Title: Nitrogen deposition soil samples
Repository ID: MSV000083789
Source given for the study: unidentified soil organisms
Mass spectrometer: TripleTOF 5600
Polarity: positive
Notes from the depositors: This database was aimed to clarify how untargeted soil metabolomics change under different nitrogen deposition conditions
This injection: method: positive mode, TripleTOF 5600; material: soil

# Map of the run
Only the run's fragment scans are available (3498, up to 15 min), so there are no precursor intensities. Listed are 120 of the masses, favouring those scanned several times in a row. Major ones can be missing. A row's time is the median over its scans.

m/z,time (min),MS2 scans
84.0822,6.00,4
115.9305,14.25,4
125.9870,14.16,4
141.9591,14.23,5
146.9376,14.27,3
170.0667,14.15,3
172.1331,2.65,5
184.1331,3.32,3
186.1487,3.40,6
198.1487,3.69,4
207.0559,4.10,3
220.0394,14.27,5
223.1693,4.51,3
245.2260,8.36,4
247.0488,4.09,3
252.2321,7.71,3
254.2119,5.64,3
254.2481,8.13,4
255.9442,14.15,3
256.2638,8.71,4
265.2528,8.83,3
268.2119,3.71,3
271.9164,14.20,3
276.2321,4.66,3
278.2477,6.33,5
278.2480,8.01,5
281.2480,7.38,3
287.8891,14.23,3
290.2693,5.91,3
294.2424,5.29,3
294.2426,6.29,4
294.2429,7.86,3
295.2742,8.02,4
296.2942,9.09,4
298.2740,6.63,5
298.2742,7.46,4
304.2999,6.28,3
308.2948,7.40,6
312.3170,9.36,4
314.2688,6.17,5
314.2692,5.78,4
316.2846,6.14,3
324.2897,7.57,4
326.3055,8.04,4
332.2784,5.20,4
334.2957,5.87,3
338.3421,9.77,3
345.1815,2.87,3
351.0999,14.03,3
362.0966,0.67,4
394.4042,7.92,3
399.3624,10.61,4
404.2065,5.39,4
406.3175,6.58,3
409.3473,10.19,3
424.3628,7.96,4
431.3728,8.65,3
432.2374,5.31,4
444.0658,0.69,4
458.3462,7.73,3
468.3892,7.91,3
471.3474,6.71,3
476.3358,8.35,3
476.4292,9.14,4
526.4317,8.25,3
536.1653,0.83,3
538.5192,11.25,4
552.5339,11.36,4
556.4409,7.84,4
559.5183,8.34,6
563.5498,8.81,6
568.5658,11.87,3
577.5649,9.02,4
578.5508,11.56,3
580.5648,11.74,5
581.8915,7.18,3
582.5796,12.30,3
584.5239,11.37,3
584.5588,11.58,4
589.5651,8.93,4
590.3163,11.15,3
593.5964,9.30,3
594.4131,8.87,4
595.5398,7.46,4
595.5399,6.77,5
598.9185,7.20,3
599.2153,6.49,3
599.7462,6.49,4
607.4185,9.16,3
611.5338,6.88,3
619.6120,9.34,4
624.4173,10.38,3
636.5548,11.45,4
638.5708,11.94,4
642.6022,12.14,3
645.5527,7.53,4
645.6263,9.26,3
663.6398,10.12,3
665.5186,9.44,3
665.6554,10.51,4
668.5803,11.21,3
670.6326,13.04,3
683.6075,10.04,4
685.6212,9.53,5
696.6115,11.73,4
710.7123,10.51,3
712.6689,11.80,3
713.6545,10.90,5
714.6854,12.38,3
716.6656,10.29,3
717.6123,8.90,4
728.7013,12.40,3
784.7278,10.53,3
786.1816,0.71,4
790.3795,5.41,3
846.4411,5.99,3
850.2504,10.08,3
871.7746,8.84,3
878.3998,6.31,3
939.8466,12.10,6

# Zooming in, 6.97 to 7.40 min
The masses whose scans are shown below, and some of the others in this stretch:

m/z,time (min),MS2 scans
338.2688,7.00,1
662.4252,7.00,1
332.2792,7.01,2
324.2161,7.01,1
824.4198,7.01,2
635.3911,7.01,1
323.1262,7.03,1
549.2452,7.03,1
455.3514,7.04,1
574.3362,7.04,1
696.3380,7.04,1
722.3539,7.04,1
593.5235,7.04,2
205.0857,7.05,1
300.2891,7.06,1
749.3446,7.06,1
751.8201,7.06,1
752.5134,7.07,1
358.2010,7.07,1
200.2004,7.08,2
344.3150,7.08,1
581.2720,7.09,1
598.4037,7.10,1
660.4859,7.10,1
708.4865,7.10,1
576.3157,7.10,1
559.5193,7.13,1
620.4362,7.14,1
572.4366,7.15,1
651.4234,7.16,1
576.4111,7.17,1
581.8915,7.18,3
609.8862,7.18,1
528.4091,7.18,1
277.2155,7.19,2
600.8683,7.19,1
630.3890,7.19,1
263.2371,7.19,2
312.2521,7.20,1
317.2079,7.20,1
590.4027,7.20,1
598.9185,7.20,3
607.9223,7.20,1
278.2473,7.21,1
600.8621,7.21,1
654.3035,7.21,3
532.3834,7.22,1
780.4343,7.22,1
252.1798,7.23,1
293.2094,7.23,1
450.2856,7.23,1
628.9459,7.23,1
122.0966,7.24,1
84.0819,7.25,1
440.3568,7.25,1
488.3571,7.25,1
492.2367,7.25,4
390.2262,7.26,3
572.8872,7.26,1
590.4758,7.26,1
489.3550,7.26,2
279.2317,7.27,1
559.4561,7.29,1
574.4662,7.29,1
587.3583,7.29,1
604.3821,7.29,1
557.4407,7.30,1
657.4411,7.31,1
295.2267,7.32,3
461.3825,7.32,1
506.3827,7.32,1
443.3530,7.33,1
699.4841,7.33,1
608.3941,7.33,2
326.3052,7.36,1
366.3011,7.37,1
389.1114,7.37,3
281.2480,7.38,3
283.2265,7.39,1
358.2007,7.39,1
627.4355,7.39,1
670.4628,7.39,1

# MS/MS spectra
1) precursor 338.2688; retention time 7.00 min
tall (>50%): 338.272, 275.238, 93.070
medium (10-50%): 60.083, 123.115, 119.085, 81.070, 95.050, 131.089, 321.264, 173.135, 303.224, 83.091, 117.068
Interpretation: Ion formula C20H36NO3+; adduct and structure open. (p = 0.99)

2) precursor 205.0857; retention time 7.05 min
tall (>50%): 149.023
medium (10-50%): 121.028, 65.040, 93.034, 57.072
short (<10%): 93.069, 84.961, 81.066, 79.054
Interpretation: Ion formula C12H13O3+; adduct and structure open. (p = 1.00)

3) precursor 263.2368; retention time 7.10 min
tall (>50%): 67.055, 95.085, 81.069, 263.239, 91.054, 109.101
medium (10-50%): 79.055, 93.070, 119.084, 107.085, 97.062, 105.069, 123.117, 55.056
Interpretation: Ion formula C18H31O+; adduct and structure open. (p = 1.00)

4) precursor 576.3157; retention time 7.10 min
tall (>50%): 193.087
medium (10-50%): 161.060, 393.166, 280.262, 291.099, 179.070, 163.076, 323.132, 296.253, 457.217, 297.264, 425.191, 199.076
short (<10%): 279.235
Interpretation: Ion formula C31H46NO9+; adduct and structure open. (p = 0.99)

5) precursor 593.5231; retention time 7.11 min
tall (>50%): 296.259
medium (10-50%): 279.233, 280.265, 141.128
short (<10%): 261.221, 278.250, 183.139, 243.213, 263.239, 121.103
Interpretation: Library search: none. Tentative formulas, best first: C36H69N2O4+ 0.32.

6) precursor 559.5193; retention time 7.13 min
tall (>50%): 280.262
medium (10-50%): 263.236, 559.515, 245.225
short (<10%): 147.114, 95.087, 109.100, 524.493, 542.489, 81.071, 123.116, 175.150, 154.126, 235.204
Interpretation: Ion formula C36H67N2O2+; adduct and structure open. (p = 0.99)

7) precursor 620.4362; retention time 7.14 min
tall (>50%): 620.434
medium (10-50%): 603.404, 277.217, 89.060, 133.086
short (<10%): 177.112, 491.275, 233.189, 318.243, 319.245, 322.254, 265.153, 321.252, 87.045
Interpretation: C32H62NO10+; most likely C32H58O10 as [M+NH4]+. No structure assigned. (p = 0.75).
Candidates for C32H58O10 [M+NH4]+, with the chance of each: CCCCCCCCc1ccc(OCCOCCOCCOCCOCCOCCOCCOCCOCCO)cc1 (44%); CC(C)CCCCCc1ccc(OCCOCCOCCOCCOCCOCCOCCOCCOCCO)cc1 (14%); other (42%)

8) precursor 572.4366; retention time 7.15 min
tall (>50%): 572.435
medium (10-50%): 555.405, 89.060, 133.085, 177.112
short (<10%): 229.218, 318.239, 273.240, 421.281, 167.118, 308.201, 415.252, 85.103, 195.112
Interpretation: C28H62NO10+; most likely C28H58O10 as [M+NH4]+. No structure assigned. (p = 0.93).
Candidates for C28H58O10 [M+NH4]+, with the chance of each: CCCCCCCCCCOCCOCCOCCOCCOCCOCCOCCOCCOCCO (48%); CC(C)CCCCCCCOCCOCCOCCOCCOCCOCCOCCOCCOCCO (4%); other (48%)

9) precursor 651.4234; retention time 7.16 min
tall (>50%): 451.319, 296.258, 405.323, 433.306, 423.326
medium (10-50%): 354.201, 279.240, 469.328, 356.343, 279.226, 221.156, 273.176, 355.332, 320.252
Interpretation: Tentative composition C35H59N2O9+. (p = 0.55)

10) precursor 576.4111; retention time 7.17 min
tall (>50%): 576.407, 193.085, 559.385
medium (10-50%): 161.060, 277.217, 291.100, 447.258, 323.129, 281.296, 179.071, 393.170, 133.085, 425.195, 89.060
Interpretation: [M+NH4]+ of C30H54O9; a weak lead is Anapoe-X-114, CC(C)(C)CC(C)(C)c1ccc(OCCOCCOCCOCCOCCOCCOCCOCCO)cc1 or something close to it. (p = 0.51).
Candidates for C30H54O9 [M+NH4]+, with the chance of each: Anapoe-X-114, CC(C)(C)CC(C)(C)c1ccc(OCCOCCOCCOCCOCCOCCOCCOCCO)cc1 (41%); CCCCCCCCc1ccc(OCCOCCOCCOCCOCCOCCOCCOCCO)cc1 (6%); other (53%)

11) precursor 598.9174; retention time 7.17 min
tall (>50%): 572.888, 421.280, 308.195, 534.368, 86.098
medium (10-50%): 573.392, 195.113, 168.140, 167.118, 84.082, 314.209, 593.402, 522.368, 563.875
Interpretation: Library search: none. Formula: undetermined. Low-mass fragments fit 168.140 C10H18NO+, 86.098 C5H12N+, 84.082 C5H10N+.

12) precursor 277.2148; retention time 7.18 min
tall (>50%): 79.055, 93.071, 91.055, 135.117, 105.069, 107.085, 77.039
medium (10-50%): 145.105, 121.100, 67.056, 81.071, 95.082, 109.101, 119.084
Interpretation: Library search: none. Tentative formulas, best first: C18H29O2+ 0.43. Low-mass fragments fit 135.117 C10H15+, 93.071 C7H9+, 91.055 C7H7+, 79.055 C6H7+, 77.039 C6H5+.

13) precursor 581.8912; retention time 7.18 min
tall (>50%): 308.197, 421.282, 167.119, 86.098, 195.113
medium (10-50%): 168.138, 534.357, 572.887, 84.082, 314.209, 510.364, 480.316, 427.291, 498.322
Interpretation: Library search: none. Formula: undetermined. Low-mass fragments fit 86.098 C5H12N+, 84.082 C5H10N+.

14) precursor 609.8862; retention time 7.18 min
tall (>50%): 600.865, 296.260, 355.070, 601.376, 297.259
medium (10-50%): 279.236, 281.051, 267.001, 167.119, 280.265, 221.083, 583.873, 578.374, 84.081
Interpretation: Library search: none. Formula: undetermined. Low-mass fragments fit 84.081 C5H10N+.

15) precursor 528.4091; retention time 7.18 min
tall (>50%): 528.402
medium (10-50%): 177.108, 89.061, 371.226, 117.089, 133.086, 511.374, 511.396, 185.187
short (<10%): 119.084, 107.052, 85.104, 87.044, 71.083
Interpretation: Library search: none. Formula: undetermined. Low-mass fragments fit 89.061 C4H9O2+, 87.044 C4H7O2+.

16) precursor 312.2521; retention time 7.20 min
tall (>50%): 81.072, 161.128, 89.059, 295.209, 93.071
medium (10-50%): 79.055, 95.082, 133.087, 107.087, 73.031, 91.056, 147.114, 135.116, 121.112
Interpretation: Tentative composition C18H34NO3+. Some main peaks are unassigned, so the spectrum may be mixed.

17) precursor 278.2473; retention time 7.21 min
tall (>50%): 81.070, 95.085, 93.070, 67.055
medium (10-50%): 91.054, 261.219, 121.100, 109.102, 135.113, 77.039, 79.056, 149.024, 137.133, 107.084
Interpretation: Ion formula C18H32NO+; adduct and structure open. (p = 0.98)

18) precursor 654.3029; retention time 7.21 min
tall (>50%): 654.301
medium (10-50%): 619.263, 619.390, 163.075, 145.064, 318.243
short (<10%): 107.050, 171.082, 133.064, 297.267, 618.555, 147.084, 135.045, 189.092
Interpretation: Tentative composition C39H44NO8+. This scan alone may not settle the call. (p = 0.71)

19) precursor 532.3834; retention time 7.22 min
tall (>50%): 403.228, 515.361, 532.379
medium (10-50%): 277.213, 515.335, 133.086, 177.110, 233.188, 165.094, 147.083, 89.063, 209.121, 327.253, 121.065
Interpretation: Tentative composition C28H54NO8+. Some main peaks are unassigned, so the spectrum may be mixed.

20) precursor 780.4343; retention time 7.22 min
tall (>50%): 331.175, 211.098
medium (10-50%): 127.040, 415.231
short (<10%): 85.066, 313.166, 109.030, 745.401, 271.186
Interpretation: C37H66NO16+; most likely C37H62O16 as [M+NH4]+. No structure assigned. (p = 0.99).
Candidates for C37H62O16 [M+NH4]+, with the chance of each: CC(C)CC(=O)OC1C(CO)OC(OC2(CO)OC(CO)C(OC(=O)CC(C)C)C2OC(=O)CC(C)C)C(OC(=O)CC(C)C)C1OC(=O)CC(C)C (28%); CC(C)CC(=O)OCC1OC(COC(=O)CC(C)C)(OC2OC(CO)C(OC(=O)CC(C)C)C(OC(=O)CC(C)C)C2OC(=O)CC(C)C)C(O)C1O (9%); CC(C)CC(=O)OCC1OC(CO)(OC2OC(CO)C(OC(=O)CC(C)C)C(O)C2OC(=O)CC(C)C)C(OC(=O)CC(C)C)C1OC(=O)CC(C)C (5%); CC(C)CC(=O)OCC1OC(OC2(CO)OC(COC(=O)CC(C)C)C(OC(=O)CC(C)C)C2OC(=O)CC(C)C)C(OC(=O)CC(C)C)C(O)C1O (4%); other (54%)

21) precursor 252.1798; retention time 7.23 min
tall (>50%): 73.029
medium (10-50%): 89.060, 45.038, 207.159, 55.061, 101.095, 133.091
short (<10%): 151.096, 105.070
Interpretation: [M+NH4]+ of C11H22O5; a weak lead is 2-[2-(2-butoxyethoxy)ethoxy]ethyl formate, CCCCOCCOCCOCCOC=O or something close to it. (p = 0.52).
Candidates for C11H22O5 [M+NH4]+, with the chance of each: 2-[2-(2-butoxyethoxy)ethoxy]ethyl formate, CCCCOCCOCCOCCOC=O (42%); other (58%)

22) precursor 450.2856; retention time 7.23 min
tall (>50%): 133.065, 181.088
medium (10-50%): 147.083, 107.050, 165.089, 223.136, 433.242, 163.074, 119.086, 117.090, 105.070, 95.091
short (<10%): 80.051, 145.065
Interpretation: C25H40NO6+; most likely C25H36O6 as [M+NH4]+. No structure assigned. (p = 0.97)

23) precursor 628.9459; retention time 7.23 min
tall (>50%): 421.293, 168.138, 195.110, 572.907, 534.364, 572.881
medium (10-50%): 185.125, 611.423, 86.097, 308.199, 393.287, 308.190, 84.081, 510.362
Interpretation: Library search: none. Formula: undetermined. Neutral losses: C4H8 to 572.881. Low-mass fragments fit 86.097 C5H12N+, 84.081 C5H10N+.

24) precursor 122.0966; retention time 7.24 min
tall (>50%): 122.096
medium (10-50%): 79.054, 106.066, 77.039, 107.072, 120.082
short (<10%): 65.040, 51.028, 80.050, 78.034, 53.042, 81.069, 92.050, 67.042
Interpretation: C8H12N+; most likely C8H11N as [M+H]+. No structure assigned. (p = 0.98).
Candidates for C8H11N [M+H]+, with the chance of each: 2,4,6-Trimethylpyridine, Cc1cc(C)nc(C)c1 (15%); 2,3,6-trimethylpyridine, Cc1ccc(C)c(C)n1 (6%); 2,3,5-Trimethylpyridine, Cc1cnc(C)c(C)c1 (4%); other (75%)

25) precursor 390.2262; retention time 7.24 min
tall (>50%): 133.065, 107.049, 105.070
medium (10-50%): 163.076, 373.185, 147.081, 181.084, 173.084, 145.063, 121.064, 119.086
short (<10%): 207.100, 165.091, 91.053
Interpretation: Ion formula C22H32NO5+; adduct and structure open. (p = 0.99)

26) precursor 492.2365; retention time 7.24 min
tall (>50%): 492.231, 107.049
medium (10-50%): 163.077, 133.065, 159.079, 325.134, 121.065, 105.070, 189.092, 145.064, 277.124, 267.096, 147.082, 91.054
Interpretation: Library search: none. Formula: undetermined. Low-mass fragments fit 105.070 C8H9+.

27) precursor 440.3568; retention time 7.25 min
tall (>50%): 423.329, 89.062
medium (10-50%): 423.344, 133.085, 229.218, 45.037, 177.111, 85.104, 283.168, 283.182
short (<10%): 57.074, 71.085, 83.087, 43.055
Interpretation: Ion formula C22H50NO7+; adduct and structure open. This scan alone may not settle the call.

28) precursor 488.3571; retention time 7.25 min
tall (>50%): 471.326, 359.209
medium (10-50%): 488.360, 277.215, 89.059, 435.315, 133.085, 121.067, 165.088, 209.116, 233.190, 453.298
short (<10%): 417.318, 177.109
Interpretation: Ion formula C26H50NO7+; adduct and structure open.

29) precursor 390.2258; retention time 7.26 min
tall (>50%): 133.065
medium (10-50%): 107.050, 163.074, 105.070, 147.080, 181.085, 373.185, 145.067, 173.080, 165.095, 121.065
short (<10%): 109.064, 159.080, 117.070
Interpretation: Ion formula C22H32NO5+; adduct and structure open. (p = 0.99)

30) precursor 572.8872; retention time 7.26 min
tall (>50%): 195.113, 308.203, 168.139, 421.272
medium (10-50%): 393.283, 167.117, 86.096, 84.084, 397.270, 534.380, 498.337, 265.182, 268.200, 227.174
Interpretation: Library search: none. Formula: undetermined. Low-mass fragments fit 168.139 C10H18NO+, 86.096 C5H12N+.

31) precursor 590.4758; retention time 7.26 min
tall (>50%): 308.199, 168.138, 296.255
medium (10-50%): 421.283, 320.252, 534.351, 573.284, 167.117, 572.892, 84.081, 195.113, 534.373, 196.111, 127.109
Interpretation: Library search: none. Formula: undetermined. Low-mass fragments fit 84.081 C5H10N+.

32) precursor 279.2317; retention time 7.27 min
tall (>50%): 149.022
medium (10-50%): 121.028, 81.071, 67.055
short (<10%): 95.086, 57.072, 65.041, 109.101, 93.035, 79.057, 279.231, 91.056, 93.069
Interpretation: Ion formula C18H31O2+; adduct and structure open. Some main peaks are unassigned, so the spectrum may be mixed.

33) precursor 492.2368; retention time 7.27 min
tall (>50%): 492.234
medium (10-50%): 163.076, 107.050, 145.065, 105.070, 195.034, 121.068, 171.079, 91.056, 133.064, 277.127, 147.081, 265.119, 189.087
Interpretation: Ion formula C29H34NO6+; adduct and structure open. (p = 0.99)

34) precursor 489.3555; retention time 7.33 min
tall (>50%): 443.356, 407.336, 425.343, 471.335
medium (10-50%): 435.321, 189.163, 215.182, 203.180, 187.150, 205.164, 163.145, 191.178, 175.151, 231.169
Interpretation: Ion formula C30H49O5+; adduct and structure open.

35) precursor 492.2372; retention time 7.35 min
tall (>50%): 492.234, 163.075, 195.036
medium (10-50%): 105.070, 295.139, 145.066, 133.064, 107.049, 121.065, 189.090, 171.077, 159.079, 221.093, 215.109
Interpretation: Ion formula C29H34NO6+; adduct and structure open. (p = 0.99)

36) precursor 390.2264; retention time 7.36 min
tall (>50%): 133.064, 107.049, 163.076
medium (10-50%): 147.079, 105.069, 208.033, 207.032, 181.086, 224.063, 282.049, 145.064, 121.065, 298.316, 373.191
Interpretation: Tentative composition C22H32NO5+. (p = 0.82)

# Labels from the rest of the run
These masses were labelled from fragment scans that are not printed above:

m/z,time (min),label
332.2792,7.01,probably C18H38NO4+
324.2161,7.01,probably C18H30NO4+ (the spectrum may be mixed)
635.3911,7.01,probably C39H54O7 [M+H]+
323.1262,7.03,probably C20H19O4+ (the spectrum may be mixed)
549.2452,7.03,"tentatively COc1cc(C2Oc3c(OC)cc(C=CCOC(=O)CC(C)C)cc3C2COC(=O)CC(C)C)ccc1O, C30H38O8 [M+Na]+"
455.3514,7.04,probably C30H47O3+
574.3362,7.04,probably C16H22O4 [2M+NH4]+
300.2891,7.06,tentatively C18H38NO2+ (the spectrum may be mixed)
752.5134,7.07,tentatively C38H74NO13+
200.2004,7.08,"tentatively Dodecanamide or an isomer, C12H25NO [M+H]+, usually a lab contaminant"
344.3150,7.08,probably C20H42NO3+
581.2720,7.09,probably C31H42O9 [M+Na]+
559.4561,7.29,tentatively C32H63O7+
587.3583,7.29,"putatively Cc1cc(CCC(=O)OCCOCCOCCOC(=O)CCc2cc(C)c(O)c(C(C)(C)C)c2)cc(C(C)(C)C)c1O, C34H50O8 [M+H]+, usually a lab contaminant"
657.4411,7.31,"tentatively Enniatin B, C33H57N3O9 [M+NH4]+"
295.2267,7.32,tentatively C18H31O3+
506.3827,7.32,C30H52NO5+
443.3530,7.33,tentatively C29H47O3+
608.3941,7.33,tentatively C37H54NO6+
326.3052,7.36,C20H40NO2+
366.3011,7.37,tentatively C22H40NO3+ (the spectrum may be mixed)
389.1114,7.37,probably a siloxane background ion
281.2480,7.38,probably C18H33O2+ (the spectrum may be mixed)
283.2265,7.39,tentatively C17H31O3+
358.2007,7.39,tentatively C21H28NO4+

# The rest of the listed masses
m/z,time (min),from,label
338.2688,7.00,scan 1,C20H36NO3+
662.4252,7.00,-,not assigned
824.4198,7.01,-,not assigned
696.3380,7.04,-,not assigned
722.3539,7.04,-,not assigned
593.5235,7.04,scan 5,not assigned
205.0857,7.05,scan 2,C12H13O3+
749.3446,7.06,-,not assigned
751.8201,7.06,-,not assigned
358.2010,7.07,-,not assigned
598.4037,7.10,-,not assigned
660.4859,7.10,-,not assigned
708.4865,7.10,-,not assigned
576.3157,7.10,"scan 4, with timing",probably [M+NH4]+ of the molecule that gives 581.2720 (C31H42O9)
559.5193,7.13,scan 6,C36H67N2O2+
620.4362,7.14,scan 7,probably C32H58O10 [M+NH4]+
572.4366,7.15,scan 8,probably C28H58O10 [M+NH4]+
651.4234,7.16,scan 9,tentatively C35H59N2O9+
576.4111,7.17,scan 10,"tentatively Anapoe-X-114 or an isomer, C30H54O9 [M+NH4]+, usually a lab contaminant"
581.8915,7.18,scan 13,not assigned
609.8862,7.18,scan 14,not assigned
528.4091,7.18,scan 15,not assigned
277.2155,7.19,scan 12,not assigned
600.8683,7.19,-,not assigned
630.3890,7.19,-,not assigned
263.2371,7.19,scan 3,C18H31O+
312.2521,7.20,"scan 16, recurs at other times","tentatively C18H34NO3+ (the spectrum may be mixed) (perhaps background, or a peak's tail)"
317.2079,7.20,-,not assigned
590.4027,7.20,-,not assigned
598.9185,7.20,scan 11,not assigned
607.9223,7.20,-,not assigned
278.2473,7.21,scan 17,C18H32NO+
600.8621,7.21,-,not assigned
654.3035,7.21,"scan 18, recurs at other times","tentatively C39H44NO8+ (perhaps background, or a peak's tail)"
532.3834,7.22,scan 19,tentatively C28H54NO8+ (the spectrum may be mixed)
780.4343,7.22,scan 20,probably C37H62O16 [M+NH4]+
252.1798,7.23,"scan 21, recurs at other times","tentatively 2-[2-(2-butoxyethoxy)ethoxy]ethyl formate or an isomer, C11H22O5 [M+NH4]+, usually a lab contaminant (perhaps background, or a peak's tail)"
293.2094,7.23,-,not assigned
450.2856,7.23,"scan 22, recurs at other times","probably C25H36O6 [M+NH4]+ (perhaps background, or a peak's tail)"
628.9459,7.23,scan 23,not assigned
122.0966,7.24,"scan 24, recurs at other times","probably C8H11N [M+H]+ (perhaps background, or a peak's tail)"
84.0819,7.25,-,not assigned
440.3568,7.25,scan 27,probably C22H50NO7+
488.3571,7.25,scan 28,probably C26H50NO7+
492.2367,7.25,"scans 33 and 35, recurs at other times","C29H34NO6+ (perhaps background, or a peak's tail)"
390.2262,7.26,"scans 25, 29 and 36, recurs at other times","C22H32NO5+ (perhaps background, or a peak's tail)"
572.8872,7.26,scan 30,not assigned
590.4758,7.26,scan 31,not assigned
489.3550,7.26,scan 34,probably C30H49O5+
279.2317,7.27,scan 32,probably C18H31O2+ (the spectrum may be mixed)
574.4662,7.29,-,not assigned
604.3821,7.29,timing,"probably [M+NH4]+ of the molecule that gives 587.3583 (C34H50O8), usually a lab contaminant"
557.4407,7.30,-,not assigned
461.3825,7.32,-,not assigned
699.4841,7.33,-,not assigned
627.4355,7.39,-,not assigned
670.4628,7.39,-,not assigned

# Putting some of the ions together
- At 7.09 min, 2 masses probably come from one molecule, C31H42O9: 581.2720 [M+Na]+ and 576.3157 [M+NH4]+.
- At 7.29 min, 2 masses probably come from one molecule, putatively Cc1cc(CCC(=O)OCCOCCOCCOC(=O)CCc2cc(C)c(O)c(C(C)(C)C)c2)cc(C(C)(C)C)c1O (C34H50O8), usually a lab contaminant: 587.3583 [M+H]+ and 604.3821 [M+NH4]+.